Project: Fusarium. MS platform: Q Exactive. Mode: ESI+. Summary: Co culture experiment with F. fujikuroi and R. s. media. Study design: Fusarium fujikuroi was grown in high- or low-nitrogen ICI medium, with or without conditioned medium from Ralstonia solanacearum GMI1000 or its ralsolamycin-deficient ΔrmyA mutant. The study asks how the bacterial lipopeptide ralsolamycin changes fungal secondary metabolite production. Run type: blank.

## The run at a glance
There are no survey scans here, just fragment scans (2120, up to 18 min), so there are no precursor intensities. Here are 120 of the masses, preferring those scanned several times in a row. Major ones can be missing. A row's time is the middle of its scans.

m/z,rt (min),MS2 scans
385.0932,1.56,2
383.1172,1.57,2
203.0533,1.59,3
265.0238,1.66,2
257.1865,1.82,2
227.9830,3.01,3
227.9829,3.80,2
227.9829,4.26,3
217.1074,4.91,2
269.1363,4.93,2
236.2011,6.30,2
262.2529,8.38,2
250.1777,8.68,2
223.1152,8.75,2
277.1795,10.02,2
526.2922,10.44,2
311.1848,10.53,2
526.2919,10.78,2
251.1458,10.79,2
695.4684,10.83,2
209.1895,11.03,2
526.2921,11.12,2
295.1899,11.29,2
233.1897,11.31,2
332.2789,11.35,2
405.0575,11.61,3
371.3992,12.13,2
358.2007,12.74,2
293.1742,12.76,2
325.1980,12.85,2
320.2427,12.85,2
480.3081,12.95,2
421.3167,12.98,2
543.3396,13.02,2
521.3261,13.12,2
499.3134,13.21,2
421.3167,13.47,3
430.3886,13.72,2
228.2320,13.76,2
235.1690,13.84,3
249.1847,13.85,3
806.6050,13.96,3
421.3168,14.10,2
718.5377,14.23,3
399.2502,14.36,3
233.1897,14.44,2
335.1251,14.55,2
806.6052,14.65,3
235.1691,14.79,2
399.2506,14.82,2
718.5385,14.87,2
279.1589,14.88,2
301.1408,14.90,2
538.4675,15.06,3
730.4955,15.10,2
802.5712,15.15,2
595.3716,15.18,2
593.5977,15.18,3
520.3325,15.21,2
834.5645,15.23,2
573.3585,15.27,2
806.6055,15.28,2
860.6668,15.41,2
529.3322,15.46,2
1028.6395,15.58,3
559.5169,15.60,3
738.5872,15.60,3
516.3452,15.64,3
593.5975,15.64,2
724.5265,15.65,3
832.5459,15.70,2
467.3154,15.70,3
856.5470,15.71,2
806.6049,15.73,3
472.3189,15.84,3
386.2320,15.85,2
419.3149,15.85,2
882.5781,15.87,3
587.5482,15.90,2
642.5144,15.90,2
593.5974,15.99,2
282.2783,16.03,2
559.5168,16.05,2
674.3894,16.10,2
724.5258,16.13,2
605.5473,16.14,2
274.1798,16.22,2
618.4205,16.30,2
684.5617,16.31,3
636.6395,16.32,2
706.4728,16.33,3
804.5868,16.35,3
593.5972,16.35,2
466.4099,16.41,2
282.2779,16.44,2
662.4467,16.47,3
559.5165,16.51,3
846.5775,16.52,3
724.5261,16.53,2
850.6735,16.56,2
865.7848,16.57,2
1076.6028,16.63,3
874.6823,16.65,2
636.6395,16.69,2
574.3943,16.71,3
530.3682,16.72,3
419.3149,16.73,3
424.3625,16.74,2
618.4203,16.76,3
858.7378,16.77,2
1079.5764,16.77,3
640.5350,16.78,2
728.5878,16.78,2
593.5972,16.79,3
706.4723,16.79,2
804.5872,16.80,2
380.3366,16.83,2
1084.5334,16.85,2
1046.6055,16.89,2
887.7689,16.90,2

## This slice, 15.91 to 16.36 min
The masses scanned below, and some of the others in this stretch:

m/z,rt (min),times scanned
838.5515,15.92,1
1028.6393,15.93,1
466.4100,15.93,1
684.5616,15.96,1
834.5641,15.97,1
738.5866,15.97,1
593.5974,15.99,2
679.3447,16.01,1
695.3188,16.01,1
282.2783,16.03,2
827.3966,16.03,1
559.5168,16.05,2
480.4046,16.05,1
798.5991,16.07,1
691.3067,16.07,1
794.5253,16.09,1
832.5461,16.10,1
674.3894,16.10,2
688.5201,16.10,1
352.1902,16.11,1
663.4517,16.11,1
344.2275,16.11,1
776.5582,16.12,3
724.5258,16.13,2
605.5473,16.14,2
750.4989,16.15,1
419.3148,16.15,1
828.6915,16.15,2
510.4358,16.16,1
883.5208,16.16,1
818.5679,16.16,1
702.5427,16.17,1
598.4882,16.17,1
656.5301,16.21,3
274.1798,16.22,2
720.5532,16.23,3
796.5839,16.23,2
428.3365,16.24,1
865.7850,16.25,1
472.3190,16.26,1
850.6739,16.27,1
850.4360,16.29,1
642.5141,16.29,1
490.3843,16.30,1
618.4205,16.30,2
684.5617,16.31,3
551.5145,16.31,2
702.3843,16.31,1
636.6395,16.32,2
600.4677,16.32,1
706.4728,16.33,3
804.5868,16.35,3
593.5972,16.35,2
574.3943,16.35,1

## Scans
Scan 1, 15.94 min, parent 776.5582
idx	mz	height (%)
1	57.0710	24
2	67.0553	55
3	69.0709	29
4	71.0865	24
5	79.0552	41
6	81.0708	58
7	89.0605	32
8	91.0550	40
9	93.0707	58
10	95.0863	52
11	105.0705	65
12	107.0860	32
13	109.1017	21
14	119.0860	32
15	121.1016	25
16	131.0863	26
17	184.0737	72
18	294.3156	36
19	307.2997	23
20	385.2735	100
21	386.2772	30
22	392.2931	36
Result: Composition C45H79NO7P+; not identified further. Estimated probability 0.98. Class: Glycerophospholipids.
Peak formulas, by exact mass:
57.0710: C4H9+
67.0553: C5H7+
69.0709: C5H9+
71.0865: C5H11+
79.0552: C6H7+
81.0708: C6H9+
91.0550: C7H7+
93.0707: C7H9+
95.0863: C7H11+
105.0705: C8H9+
107.0860: C8H11+
109.1017: C8H13+
119.0860: C9H11+
121.1016: C9H13+
131.0863: C10H11+
184.0737: C5H15NO4P+
294.3156: C20H40N+
307.2997: C21H39O+
392.2931: C20H43NO4P+

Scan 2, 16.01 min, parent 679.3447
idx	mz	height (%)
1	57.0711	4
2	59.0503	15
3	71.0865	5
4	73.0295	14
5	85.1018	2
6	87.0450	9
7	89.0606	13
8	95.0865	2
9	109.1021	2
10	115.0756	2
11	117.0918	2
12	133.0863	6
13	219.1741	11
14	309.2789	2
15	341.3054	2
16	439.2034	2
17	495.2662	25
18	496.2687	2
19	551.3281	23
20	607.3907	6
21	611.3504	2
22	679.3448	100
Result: C37H52NaO10+; most likely C37H52O10 as [M+Na]+. No structure assigned. Another ion of the same compound would help confirm this. Estimated probability 0.87.
Peak formulas, by exact mass:
59.0503: C3H7O+
71.0865: C5H11+
73.0295: C3H5O2+
85.1018: C6H13+
87.0450: C4H7O2+
95.0865: C7H11+
109.1021: C8H13+
115.0756: C6H11O2+
117.0918: C6H13O2+
219.1741: C15H23O+
341.3054: C21H41O3+
679.3448: C37H52NaO10+ precursor

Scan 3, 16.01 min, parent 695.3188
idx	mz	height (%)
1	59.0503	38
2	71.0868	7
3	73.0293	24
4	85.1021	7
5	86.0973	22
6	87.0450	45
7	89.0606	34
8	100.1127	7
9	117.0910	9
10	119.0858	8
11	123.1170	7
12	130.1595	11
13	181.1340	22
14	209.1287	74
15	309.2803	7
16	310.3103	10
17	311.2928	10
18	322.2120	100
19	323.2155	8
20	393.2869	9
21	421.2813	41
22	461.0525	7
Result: Elutes with scan 2, and together they fit one molecule, C37H52O10, as [M+Na]+ there and [M+K]+ here. From this scan alone: Fragments with one fitting formula: 130.1595 C8H20N+, 123.1170 C9H15+, 119.0858 C9H11+, 100.1127 C6H14N+, 89.0606 C4H9O2+, 87.0450 C4H7O2+, 86.0973 C5H12N+, 85.1021 C6H13+, 73.0293 C3H5O2+. Often a marker: 89.0606 (polyethylene glycol unit), 86.0973 (leucine or isoleucine immonium); isomers are possible. Formula: undetermined. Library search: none.

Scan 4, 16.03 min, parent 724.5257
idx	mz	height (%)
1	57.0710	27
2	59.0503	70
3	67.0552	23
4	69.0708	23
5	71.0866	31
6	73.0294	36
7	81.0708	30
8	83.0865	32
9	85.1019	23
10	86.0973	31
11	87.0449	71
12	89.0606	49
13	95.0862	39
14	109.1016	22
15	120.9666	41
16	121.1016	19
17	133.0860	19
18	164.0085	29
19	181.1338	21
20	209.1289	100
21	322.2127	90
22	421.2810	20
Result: Composition C39H76NNaO7P+; not identified further. Estimated probability 0.97. Class: Glycerophospholipids. Another ion of the same compound would help confirm this.
Peak formulas, by exact mass:
57.0710: C4H9+
59.0503: C3H7O+
67.0552: C5H7+
69.0708: C5H9+
71.0866: C5H11+
73.0294: C3H5O2+
81.0708: C6H9+
83.0865: C6H11+
85.1019: C6H13+
86.0973: C5H12N+
87.0449: C4H7O2+
95.0862: C7H11+
109.1016: C8H13+
121.1016: C9H13+
164.0085: C2H8NNaO4P+

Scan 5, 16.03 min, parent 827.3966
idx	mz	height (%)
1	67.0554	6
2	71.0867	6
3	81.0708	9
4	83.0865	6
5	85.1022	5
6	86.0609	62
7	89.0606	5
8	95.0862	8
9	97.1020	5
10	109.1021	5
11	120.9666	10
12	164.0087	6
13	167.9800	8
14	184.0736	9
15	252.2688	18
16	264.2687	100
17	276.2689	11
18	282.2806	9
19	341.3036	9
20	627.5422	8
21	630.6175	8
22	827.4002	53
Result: Fragments with one fitting formula: 109.1021 C8H13+, 95.0862 C7H11+, 86.0609 C4H8NO+, 83.0865 C6H11+, 81.0708 C6H9+. Formula: undetermined. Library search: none.

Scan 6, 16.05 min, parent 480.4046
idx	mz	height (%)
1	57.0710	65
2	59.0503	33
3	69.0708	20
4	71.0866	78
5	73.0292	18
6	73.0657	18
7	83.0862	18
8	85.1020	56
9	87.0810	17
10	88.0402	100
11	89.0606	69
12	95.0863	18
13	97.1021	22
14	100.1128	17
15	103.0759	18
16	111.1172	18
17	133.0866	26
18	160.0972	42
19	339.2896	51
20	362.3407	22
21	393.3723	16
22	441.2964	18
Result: Best ion formula, uncertain: C29H54NO4+. Estimated probability 0.60.
Peak formulas, by exact mass:
57.0710: C4H9+
59.0503: C3H7O+
69.0708: C5H9+
71.0866: C5H11+
73.0292: C3H5O2+
73.0657: C4H9O+
83.0862: C6H11+
85.1020: C6H13+
87.0810: C5H11O+
88.0402: C3H6NO2+
95.0863: C7H11+
97.1021: C7H13+
100.1128: C6H14N+
103.0759: C5H11O2+
111.1172: C8H15+
160.0972: C7H14NO3+
339.2896: C21H39O3+
393.3723: C26H49O2+ (C3H5NO2 lost)

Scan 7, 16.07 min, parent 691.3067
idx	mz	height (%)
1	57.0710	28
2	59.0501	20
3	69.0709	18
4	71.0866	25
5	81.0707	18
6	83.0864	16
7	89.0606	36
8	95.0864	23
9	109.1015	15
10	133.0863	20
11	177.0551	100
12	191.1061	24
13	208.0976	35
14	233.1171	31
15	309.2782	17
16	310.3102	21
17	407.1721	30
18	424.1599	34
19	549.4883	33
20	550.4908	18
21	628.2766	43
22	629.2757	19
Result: Fragments with one fitting formula: 109.1015 C8H13+, 95.0864 C7H11+, 89.0606 C4H9O2+, 83.0864 C6H11+, 81.0707 C6H9+, 71.0866 C5H11+, 69.0709 C5H9+, 59.0501 C3H7O+. Often a marker: 89.0606 (polyethylene glycol unit); isomers are possible. Formula: undetermined. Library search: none.

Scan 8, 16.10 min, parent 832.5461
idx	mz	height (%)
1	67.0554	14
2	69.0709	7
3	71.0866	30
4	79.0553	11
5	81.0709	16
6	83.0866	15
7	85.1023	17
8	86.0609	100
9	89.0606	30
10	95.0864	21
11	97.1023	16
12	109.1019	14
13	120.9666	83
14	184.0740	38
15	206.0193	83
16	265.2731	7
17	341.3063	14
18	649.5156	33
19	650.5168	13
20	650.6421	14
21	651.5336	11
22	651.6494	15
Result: C45H80NNaO9P+; most likely C45H80NO9P as [M+Na]+. No structure assigned. Estimated probability 0.79.
Peak formulas, by exact mass:
67.0554: C5H7+
69.0709: C5H9+
71.0866: C5H11+
79.0553: C6H7+
81.0709: C6H9+
83.0866: C6H11+
85.1023: C6H13+
86.0609: C4H8NO+
95.0864: C7H11+
97.1023: C7H13+
109.1019: C8H13+
206.0193: C4H10NNaO5P+
341.3063: C21H41O3+

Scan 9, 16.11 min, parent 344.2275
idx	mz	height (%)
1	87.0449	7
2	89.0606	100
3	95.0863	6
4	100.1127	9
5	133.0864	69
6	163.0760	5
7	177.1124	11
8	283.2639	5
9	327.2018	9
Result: Tentatively heptaethylene glycol, OCCOCCOCCOCCOCCOCCOCCO (C14H30O8, [M+NH4]+). Estimated probability 0.55. Class: Organooxygen compounds.
Peak formulas, by exact mass:
87.0449: C4H7O2+
89.0606: C4H9O2+
95.0863: C7H11+
133.0864: C6H13O3+
163.0760: C10H11O2+
177.1124: C8H17O4+
327.2018: C14H31O8+ (NH3 lost)
Possible structures for C14H30O8 [M+NH4]+ (probability):
heptaethylene glycol, OCCOCCOCCOCCOCCOCCOCCO 0.55
not listed 0.45

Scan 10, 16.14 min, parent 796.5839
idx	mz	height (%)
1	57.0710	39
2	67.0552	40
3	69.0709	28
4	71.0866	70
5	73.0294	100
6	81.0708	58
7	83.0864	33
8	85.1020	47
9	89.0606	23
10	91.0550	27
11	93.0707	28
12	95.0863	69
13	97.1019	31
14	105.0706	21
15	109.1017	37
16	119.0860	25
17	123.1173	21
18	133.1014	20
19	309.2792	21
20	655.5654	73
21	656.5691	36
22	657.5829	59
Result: Lipid: PE 40:4 (C45H82NO8P, [M+H]+). Sum composition; the individual chains are not resolved.
Peak formulas, by exact mass:
57.0710: C4H9+
67.0552: C5H7+
69.0709: C5H9+
71.0866: C5H11+
73.0294: C3H5O2+
81.0708: C6H9+
83.0864: C6H11+
85.1020: C6H13+
91.0550: C7H7+
93.0707: C7H9+
95.0863: C7H11+
97.1019: C7H13+
105.0706: C8H9+
109.1017: C8H13+
119.0860: C9H11+
123.1173: C9H15+
133.1014: C10H13+
309.2792: C20H37O2+
655.5654: C43H75O4+
657.5829: C43H77O4+

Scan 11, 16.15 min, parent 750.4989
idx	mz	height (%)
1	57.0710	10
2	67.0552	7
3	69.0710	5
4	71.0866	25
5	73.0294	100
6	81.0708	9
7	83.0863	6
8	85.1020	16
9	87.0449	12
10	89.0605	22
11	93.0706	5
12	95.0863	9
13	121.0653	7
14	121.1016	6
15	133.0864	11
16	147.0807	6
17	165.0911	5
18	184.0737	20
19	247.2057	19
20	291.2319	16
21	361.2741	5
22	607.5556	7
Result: Best ion formula, uncertain: C38H72NO13+. Estimated probability 0.51.
Peak formulas, by exact mass:
57.0710: C4H9+
67.0552: C5H7+
69.0710: C5H9+
71.0866: C5H11+
73.0294: C3H5O2+
81.0708: C6H9+
83.0863: C6H11+
85.1020: C6H13+
87.0449: C4H7O2+
89.0605: C4H9O2+
93.0706: C7H9+
95.0863: C7H11+
121.0653: C8H9O+
121.1016: C9H13+
133.0864: C6H13O3+
147.0807: C10H11O+
165.0911: C10H13O2+
247.2057: C17H27O+
291.2319: C19H31O2+
361.2741: C23H37O3+

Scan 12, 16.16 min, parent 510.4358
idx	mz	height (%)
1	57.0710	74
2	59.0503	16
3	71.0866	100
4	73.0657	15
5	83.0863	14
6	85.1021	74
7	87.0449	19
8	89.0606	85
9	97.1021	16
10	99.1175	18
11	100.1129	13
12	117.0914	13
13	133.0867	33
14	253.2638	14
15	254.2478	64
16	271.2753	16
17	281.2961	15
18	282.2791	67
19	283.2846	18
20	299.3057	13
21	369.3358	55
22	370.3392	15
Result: Composition C27H60NO7+; not identified further. Estimated probability 0.97. Class: Organooxygen compounds.
Peak formulas, by exact mass:
57.0710: C4H9+
59.0503: C3H7O+
71.0866: C5H11+
73.0657: C4H9O+
83.0863: C6H11+
85.1021: C6H13+
87.0449: C4H7O2+
97.1021: C7H13+
99.1175: C7H15+
117.0914: C6H13O2+
254.2478: C16H32NO+

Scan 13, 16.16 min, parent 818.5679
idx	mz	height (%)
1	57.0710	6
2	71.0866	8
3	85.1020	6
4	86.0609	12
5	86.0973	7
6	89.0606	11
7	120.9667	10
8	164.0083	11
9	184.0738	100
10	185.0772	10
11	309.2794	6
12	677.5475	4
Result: Composition C45H82NNaO8P+; not identified further. Estimated probability 0.97. Class: Glycerophospholipids. Another ion of the same compound would help confirm this.
Peak formulas, by exact mass:
57.0710: C4H9+
71.0866: C5H11+
85.1020: C6H13+
86.0609: C4H8NO+
86.0973: C5H12N+
164.0083: C2H8NNaO4P+
309.2794: C20H37O2+
677.5475: C43H74NaO4+

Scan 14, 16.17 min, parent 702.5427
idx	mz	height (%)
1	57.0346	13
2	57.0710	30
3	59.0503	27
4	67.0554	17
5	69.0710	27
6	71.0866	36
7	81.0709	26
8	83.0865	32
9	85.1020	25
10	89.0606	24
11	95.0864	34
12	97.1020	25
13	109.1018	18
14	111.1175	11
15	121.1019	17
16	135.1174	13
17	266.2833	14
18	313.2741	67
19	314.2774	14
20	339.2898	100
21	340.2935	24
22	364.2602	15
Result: Composition C39H77NO7P+; not identified further. Estimated probability 1.00.
Peak formulas, by exact mass:
57.0346: C3H5O+
57.0710: C4H9+
59.0503: C3H7O+
67.0554: C5H7+
69.0710: C5H9+
71.0866: C5H11+
81.0709: C6H9+
83.0865: C6H11+
85.1020: C6H13+
95.0864: C7H11+
97.1020: C7H13+
109.1018: C8H13+
111.1175: C8H15+
121.1019: C9H13+
135.1174: C10H15+
313.2741: C19H37O3+
339.2898: C21H39O3+
364.2602: C22H36O4+•

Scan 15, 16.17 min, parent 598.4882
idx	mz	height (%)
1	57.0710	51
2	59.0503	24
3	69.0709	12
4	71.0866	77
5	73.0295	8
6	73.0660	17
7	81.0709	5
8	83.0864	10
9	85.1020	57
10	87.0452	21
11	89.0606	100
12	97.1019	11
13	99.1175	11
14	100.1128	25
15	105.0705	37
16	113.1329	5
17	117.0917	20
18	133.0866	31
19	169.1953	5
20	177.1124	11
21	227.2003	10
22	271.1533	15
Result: Composition C31H68NO9+; not identified further. Estimated probability 1.00. Class: Organooxygen compounds.
Peak formulas, by exact mass:
57.0710: C4H9+
59.0503: C3H7O+
69.0709: C5H9+
71.0866: C5H11+
73.0295: C3H5O2+
73.0660: C4H9O+
81.0709: C6H9+
83.0864: C6H11+
85.1020: C6H13+
87.0452: C4H7O2+
97.1019: C7H13+
99.1175: C7H15+
105.0705: C8H9+
113.1329: C8H17+
117.0917: C6H13O2+
169.1953: C12H25+
227.2003: C14H27O2+

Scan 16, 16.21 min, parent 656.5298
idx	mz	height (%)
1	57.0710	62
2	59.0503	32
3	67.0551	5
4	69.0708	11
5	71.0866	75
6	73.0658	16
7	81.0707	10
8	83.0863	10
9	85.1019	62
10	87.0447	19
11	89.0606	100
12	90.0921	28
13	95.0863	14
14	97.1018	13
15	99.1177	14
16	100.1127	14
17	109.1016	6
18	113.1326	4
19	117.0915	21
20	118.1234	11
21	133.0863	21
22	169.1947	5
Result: Composition C34H74NO10+; not identified further. Estimated probability 0.99. Class: Organooxygen compounds.
Peak formulas, by exact mass:
57.0710: C4H9+
59.0503: C3H7O+
67.0551: C5H7+
69.0708: C5H9+
71.0866: C5H11+
73.0658: C4H9O+
81.0707: C6H9+
83.0863: C6H11+
85.1019: C6H13+
87.0447: C4H7O2+
95.0863: C7H11+
97.1018: C7H13+
99.1177: C7H15+
109.1016: C8H13+
113.1326: C8H17+
117.0915: C6H13O2+

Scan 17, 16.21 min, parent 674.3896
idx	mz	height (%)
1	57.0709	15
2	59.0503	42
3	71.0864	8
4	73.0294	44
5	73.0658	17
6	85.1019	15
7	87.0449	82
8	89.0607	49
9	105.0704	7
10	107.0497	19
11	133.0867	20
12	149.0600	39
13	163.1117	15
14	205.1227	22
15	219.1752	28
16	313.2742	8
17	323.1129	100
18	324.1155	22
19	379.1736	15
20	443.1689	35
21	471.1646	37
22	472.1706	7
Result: C37H56NO10+; most likely C37H52O10 as [M+NH4]+. No structure assigned. Estimated probability 0.90. Class: Benzene and substituted derivatives.
Peak formulas, by exact mass:
57.0709: C4H9+
59.0503: C3H7O+
71.0864: C5H11+
73.0294: C3H5O2+
73.0658: C4H9O+
85.1019: C6H13+
87.0449: C4H7O2+
105.0704: C8H9+
107.0497: C7H7O+
149.0600: C9H9O2+
163.1117: C11H15O+
205.1227: C13H17O2+
219.1752: C15H23O+
313.2742: C19H37O3+
323.1129: C16H19O7+

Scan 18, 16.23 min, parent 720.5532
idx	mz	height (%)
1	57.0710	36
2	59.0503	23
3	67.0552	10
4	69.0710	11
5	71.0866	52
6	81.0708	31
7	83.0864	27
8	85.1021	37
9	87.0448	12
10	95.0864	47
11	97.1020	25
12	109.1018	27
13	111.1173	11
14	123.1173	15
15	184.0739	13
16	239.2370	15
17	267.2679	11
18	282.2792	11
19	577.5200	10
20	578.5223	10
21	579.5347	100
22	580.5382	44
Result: Composition C39H79NO8P+; not identified further. Estimated probability 1.00. Class: Glycerophospholipids.
Peak formulas, by exact mass:
57.0710: C4H9+
59.0503: C3H7O+
67.0552: C5H7+
69.0710: C5H9+
71.0866: C5H11+
81.0708: C6H9+
83.0864: C6H11+
85.1021: C6H13+
87.0448: C4H7O2+
95.0864: C7H11+
97.1020: C7H13+
109.1018: C8H13+
111.1173: C8H15+
123.1173: C9H15+
184.0739: C5H15NO4P+
239.2370: C16H31O+
267.2679: C18H35O+
282.2792: C18H36NO+
577.5200: C37H69O4+
579.5347: C37H71O4+

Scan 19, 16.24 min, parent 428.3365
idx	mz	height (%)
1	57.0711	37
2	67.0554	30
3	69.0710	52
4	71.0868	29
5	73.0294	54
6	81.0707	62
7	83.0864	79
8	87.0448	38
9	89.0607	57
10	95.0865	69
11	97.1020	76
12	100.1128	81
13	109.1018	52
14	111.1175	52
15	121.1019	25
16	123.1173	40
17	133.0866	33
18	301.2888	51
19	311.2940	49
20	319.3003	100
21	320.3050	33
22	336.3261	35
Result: Composition C24H46NO5+; not identified further. Estimated probability 0.93.
Peak formulas, by exact mass:
67.0554: C5H7+
69.0710: C5H9+
71.0868: C5H11+
73.0294: C3H5O2+
81.0707: C6H9+
83.0864: C6H11+
87.0448: C4H7O2+
95.0865: C7H11+
97.1020: C7H13+
100.1128: C6H14N+
109.1018: C8H13+
111.1175: C8H15+
121.1019: C9H13+
123.1173: C9H15+
301.2888: C22H37+
311.2940: C20H39O2+
319.3003: C22H39O+
336.3261: C22H42NO+ (C2H4O4 lost)

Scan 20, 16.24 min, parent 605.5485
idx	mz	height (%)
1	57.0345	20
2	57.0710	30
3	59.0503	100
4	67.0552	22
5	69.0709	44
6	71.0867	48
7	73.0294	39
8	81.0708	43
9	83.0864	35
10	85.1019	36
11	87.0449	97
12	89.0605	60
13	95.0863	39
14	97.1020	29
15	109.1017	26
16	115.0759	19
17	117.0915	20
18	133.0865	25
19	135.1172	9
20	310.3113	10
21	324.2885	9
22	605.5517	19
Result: Fragments with one fitting formula: 135.1172 C10H15+, 133.0865 C6H13O3+, 117.0915 C6H13O2+, 115.0759 C6H11O2+, 109.1017 C8H13+, 97.1020 C7H13+, 95.0863 C7H11+, 89.0605 C4H9O2+, 87.0449 C4H7O2+, 85.1019 C6H13+, 83.0864 C6H11+, 81.0708 C6H9+, 73.0294 C3H5O2+, 69.0709 C5H9+, 67.0552 C5H7+, 57.0345 C3H5O+. Often a marker: 133.0865 (polyethylene glycol unit), 89.0605 (polyethylene glycol unit); isomers are possible. Formula: undetermined. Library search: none.

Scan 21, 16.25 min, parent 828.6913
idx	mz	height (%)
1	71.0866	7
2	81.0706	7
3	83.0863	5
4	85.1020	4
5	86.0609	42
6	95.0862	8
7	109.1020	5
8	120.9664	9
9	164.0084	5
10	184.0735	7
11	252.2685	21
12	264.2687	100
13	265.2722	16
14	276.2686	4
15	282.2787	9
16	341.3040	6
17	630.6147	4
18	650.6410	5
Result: Lipid HexCer 42:1;O3 (C48H93NO9, [M+H]+); chains and positions are not fixed. Estimated probability 0.91.
Peak formulas, by exact mass:
71.0866: C5H11+
81.0706: C6H9+
83.0863: C6H11+
85.1020: C6H13+
86.0609: C4H8NO+
95.0862: C7H11+
109.1020: C8H13+
252.2685: C17H34N+
264.2687: C18H34N+
276.2686: C19H34N+
282.2787: C18H36NO+

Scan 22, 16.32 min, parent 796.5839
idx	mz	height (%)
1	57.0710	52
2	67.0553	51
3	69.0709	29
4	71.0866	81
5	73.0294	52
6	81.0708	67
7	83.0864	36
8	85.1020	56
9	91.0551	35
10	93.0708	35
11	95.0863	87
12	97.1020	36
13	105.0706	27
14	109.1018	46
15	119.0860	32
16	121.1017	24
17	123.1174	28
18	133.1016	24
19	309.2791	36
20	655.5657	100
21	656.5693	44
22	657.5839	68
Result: Lipid: PE 40:4 (C45H82NO8P, [M+H]+).
Peak formulas, by exact mass:
57.0710: C4H9+
67.0553: C5H7+
69.0709: C5H9+
71.0866: C5H11+
73.0294: C3H5O2+
81.0708: C6H9+
83.0864: C6H11+
85.1020: C6H13+
91.0551: C7H7+
93.0708: C7H9+
95.0863: C7H11+
97.1020: C7H13+
105.0706: C8H9+
109.1018: C8H13+
119.0860: C9H11+
121.1017: C9H13+
123.1174: C9H15+
133.1016: C10H13+
309.2791: C20H37O2+
655.5657: C43H75O4+
657.5839: C43H77O4+

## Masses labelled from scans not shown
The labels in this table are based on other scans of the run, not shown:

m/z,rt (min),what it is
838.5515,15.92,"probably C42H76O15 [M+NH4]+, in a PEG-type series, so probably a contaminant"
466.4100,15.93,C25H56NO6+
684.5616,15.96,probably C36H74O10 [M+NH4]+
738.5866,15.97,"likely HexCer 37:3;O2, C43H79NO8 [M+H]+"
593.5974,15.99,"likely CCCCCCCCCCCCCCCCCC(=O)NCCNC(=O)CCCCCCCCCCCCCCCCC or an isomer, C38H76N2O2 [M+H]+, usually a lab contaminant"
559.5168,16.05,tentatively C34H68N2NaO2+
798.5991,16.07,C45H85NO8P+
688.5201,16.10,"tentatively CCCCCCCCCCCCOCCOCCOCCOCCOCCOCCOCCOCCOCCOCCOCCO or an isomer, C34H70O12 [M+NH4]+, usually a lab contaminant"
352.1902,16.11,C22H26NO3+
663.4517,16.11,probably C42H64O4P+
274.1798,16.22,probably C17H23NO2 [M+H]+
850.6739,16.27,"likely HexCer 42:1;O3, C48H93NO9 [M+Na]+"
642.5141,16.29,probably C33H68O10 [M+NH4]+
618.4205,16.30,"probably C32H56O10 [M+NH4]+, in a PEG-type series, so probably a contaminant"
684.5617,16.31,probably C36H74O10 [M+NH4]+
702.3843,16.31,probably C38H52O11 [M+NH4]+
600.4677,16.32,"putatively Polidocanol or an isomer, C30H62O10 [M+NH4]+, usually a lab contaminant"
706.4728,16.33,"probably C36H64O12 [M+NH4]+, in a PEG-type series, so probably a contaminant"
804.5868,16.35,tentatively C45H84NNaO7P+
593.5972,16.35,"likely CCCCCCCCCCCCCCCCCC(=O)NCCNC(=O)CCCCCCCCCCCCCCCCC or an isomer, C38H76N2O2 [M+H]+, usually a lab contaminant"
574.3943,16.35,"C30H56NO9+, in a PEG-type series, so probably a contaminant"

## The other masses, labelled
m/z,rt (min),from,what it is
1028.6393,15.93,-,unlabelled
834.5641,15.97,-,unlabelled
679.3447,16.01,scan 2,probably C37H52O10 [M+Na]+
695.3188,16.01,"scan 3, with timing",probably [M+K]+ of the molecule that gives 679.3447 (C37H52O10)
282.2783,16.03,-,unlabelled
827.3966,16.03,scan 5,unlabelled
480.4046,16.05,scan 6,tentatively C29H54NO4+
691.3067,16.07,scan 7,unlabelled
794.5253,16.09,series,"likely an ethoxylated polymer, in a series with steps of C2H4O"
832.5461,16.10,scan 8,probably C45H80NO9P [M+Na]+
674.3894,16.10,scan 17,probably C37H52O10 [M+NH4]+
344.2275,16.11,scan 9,"tentatively heptaethylene glycol, C14H30O8 [M+NH4]+, usually a lab contaminant"
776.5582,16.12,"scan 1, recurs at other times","C45H79NO7P+ (perhaps background, or a peak's tail)"
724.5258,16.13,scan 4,probably C39H76NNaO7P+
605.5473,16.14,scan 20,unlabelled
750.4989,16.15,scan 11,"tentatively C38H72NO13+, in a PEG-type series, so probably a contaminant"
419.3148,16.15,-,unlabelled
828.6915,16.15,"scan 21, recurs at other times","HexCer 42:1;O3, C48H93NO9 [M+H]+ (perhaps background, or a peak's tail)"
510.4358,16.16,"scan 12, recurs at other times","C27H60NO7+ (perhaps background, or a peak's tail)"
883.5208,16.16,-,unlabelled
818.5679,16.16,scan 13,probably C45H82NNaO8P+
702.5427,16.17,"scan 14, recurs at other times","C39H77NO7P+ (perhaps background, or a peak's tail)"
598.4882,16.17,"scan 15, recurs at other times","C31H68NO9+ (perhaps background, or a peak's tail)"
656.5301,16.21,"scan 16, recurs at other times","C34H74NO10+ (perhaps background, or a peak's tail)"
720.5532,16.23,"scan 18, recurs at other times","C39H79NO8P+ (perhaps background, or a peak's tail)"
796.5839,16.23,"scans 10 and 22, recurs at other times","PE 40:4, C45H82NO8P [M+H]+ (perhaps background, or a peak's tail)"
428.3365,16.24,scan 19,C24H46NO5+
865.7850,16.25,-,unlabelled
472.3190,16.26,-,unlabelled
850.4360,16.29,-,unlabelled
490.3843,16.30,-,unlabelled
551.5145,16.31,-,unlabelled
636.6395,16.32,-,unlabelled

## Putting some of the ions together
- At 16.01 min, 2 masses probably come from one molecule, C37H52O10: 679.3447 [M+Na]+ and 695.3188 [M+K]+.